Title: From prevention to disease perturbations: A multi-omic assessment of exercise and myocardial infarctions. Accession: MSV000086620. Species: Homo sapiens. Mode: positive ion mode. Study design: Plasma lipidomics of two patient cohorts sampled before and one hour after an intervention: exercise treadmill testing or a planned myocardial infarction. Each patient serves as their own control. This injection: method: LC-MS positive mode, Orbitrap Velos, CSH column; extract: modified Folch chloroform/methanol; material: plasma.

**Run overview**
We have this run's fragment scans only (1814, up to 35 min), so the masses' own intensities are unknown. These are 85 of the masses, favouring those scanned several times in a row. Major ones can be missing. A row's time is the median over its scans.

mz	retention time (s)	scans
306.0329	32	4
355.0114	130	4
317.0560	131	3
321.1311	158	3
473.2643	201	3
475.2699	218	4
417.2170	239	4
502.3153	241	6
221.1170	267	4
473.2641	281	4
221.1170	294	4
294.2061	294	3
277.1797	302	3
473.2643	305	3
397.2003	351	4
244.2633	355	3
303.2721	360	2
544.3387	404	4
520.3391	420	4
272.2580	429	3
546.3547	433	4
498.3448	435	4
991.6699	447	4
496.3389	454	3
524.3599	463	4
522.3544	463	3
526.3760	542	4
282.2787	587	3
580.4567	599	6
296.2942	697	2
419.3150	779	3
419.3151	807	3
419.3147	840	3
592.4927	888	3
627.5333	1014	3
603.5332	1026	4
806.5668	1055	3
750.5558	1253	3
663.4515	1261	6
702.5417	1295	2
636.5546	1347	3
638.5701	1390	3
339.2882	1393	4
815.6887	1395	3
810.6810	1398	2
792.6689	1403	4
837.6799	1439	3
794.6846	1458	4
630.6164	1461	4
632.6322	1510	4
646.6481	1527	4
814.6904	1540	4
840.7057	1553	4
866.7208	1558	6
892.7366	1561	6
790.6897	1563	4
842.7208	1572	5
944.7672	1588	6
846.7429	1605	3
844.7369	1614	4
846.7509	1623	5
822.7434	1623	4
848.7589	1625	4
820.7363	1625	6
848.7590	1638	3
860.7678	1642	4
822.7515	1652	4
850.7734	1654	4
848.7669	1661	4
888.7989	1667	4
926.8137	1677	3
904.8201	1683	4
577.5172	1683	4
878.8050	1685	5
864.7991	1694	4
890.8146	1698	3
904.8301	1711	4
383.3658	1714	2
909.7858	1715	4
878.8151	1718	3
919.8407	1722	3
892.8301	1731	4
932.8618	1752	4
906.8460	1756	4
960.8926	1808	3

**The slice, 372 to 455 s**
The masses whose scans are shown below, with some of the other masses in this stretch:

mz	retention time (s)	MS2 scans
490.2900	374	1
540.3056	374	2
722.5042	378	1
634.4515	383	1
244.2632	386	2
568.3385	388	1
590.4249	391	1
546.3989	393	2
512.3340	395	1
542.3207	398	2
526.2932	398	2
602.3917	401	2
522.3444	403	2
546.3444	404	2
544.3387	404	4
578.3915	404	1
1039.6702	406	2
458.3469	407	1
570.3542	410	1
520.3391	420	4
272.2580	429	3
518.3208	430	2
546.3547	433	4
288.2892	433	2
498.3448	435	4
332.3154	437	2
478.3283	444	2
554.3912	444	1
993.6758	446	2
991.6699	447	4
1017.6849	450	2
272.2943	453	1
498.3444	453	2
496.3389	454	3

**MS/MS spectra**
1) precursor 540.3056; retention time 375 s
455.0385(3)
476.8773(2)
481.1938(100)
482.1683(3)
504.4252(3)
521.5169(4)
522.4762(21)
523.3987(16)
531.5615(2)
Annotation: The ion is C26H48NNaO7P+. This scan alone may not settle the call. Much of the strong signal is not assigned to this ion.

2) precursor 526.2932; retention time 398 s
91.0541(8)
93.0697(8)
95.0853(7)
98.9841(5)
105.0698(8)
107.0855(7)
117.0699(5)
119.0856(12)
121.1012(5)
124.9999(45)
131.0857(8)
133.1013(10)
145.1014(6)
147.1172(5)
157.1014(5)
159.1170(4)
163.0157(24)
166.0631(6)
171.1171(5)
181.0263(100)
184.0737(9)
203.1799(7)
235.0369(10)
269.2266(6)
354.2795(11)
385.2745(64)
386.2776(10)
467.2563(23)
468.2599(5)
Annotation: The ion is C27H45NO7P+. Estimated probability 1.00. Class: Glycerophospholipids.
Fragment ions: 91.0541 C7H7+; 93.0697 C7H9+; 95.0853 C7H11+; 98.9841 H4O4P+; 105.0698 C8H9+; 107.0855 C8H11+; 117.0699 C9H9+; 119.0856 C9H11+; 121.1012 C9H13+; 124.9999 C2H6O4P+; 131.0857 C10H11+; 133.1013 C10H13+; 145.1014 C11H13+; 147.1172 C11H15+; 157.1014 C12H13+; 159.1170 C12H15+; 163.0157 C5H8O4P+; 166.0631 C5H13NO3P+; 171.1171 C13H15+; 181.0263 C5H10O5P+; 184.0737 C5H15NO4P+; 203.1799 C15H23+; 235.0369 C8H12O6P+; 269.2266 C20H29+; 354.2795 C24H36NO+ (C3H9O6P lost); 385.2745 C25H37O3+ (C2H8NO4P lost); 467.2563 C25H40O6P+ (C2H5NO lost)

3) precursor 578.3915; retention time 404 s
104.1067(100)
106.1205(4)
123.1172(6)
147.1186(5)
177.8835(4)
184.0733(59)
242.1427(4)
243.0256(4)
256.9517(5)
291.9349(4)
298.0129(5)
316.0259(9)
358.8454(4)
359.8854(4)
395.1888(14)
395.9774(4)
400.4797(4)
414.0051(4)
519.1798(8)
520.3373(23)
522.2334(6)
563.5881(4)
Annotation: By mass alone: 123.1172 C9H15+, 104.1067 C5H14NO+. No formula scored well. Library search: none.

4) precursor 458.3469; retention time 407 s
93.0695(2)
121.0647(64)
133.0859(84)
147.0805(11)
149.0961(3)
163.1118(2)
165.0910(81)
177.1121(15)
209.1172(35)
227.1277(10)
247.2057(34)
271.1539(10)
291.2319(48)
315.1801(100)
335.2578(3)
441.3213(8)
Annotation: Likely formula C25H44O6 ([M+NH4]+, ion C25H48NO6+). Estimated probability 1.00. Class: Benzene and substituted derivatives.
Candidates for C25H44O6 [M+NH4]+, with the chance of each: 0.43 CCCCCCC(C)(C)c1ccc(OCCOCCOCCOCCOCCO)cc1; 0.11 CCCCCCCCCc1ccc(OCCOCCOCCOCCOCCO)cc1; 0.04 CCCCCC(C)(CC)c1ccc(OCCOCCOCCOCCOCCO)cc1; 0.04 CCC(C)CCC(CC)c1ccc(OCCOCCOCCOCCOCCO)cc1; 0.38 other
Fragment ions: 121.0647 C8H9O+; 147.0805 C10H11O+; 165.0910 C10H13O2+; 209.1172 C12H17O3+; 227.1277 C12H19O4+; 247.2057 C17H27O+; 271.1539 C14H23O5+ (C11H25NO lost); 315.1801 C16H27O6+ (C9H21N lost); 441.3213 C25H45O6+ (NH3 lost)

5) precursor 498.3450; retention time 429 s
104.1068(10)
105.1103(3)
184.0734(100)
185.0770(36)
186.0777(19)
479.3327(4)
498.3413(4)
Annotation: Tentative composition C24H51NO7P+. What was isolated is the M+2 isotope of that ion. Estimated probability 0.80.

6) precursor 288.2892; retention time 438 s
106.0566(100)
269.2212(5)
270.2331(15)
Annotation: The ion is C17H38NO2+.

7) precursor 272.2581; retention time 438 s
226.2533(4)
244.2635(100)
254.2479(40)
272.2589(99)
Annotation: Likely formula C16H33NO2 ([M+H]+, ion C16H34NO2+). Estimated probability 0.84.
Fragment ions: 244.2635 C15H34NO+ (CO lost); 254.2479 C16H32NO+ (H2O lost); 272.2589 C16H34NO2+ (precursor)

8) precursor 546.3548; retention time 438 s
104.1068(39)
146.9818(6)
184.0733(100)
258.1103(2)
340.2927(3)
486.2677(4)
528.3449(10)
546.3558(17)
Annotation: Likely the lipid LPC 20:3 (C28H52NO7P, [M+H]+). Estimated probability 0.72.
Fragment ions: 104.1068 C5H14NO+; 184.0733 C5H15NO4P+; 528.3449 C28H51NO6P+ (H2O lost); 546.3558 C28H53NO7P+ (precursor)

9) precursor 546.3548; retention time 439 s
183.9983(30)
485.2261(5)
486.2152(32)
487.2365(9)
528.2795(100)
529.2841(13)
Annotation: The ion is C28H53NO7P+. This scan alone may not settle the call. Much of the strong signal is not assigned to this ion.

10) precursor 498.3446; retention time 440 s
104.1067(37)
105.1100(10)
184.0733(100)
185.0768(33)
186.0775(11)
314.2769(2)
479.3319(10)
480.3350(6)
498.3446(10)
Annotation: Tentative composition C24H51NO7P+. Estimated probability 0.89. Class: Glycerophospholipids. What was isolated is the M+2 isotope of that ion.

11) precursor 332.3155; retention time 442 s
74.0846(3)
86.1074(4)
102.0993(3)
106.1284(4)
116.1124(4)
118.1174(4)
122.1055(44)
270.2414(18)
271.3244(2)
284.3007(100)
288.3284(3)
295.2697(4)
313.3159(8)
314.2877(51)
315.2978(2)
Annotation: Tentative composition C19H42NO3+. This scan alone may not settle the call.

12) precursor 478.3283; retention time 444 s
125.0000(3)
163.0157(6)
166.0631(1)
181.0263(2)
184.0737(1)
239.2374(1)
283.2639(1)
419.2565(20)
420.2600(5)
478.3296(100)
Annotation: The ion is C24H49NO6P+. Estimated probability 0.99. Class: Glycerophospholipids.
Fragment ions: 125.0000 C2H6O4P+; 163.0157 C5H8O4P+; 166.0631 C5H13NO3P+; 181.0263 C5H10O5P+; 184.0737 C5H15NO4P+; 419.2565 C21H40O6P+ (C3H9N lost); 478.3296 C24H49NO6P+ (precursor)

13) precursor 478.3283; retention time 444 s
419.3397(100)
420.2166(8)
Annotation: The ion is C24H49NO6P+. This scan alone may not settle the call.

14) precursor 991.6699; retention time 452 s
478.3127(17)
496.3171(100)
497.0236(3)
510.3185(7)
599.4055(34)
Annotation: The ion is C48H101N2O14P2+. This scan alone may not settle the call. Estimated probability 0.95.
Fragment ions: 496.3171 C27H47NO5P+; 510.3185 C24H49NO8P+

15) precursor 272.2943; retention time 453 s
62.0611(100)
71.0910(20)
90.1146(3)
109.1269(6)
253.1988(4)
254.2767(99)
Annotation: Tentative composition C17H38NO+. This scan alone may not settle the call.

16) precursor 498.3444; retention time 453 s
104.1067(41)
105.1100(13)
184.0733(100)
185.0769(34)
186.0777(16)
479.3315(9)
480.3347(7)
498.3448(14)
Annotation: Tentative composition C24H51NO7P+. What was isolated is the M+2 isotope of that ion. Estimated probability 0.84.

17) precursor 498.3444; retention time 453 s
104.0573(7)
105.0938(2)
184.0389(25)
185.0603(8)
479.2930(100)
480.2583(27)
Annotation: Tentative composition C24H51NO7P+. What was isolated is the M+2 isotope of that ion.

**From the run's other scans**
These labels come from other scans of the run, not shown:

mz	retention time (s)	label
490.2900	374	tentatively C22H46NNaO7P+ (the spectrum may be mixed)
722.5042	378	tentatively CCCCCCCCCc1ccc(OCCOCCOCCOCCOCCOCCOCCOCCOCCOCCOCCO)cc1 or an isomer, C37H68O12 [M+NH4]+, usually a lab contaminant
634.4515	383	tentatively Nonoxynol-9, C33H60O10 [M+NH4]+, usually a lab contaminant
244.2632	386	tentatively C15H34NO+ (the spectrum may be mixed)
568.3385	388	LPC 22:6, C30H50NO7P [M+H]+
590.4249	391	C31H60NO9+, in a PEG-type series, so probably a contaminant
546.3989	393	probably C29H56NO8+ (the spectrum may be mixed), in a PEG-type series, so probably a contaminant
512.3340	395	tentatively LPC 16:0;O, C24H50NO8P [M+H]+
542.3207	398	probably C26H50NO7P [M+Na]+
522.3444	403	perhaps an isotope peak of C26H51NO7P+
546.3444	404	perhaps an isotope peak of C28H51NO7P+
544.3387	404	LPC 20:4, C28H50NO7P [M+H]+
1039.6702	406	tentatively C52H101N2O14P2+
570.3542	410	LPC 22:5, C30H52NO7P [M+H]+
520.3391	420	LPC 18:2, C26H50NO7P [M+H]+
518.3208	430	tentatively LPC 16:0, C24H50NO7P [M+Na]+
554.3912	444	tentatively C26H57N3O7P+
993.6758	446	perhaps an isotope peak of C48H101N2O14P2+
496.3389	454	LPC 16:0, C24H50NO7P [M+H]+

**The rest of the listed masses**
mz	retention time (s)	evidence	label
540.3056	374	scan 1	probably C26H48NNaO7P+ (the spectrum may be mixed)
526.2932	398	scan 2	C27H45NO7P+
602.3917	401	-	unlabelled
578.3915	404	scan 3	unlabelled
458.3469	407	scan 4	probably C25H44O6 [M+NH4]+, in a PEG-type series, so probably a contaminant
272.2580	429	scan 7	probably C16H33NO2 [M+H]+
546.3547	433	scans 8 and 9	likely LPC 20:3, C28H52NO7P [M+H]+
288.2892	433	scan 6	probably C17H38NO2+
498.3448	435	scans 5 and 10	perhaps an isotope peak of C24H51NO7P+
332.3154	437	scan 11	tentatively C19H42NO3+
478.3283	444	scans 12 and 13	C24H49NO6P+
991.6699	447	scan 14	probably C48H101N2O14P2+
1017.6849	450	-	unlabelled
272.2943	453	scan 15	tentatively C17H38NO+
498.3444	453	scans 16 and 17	perhaps an isotope peak of C24H51NO7P+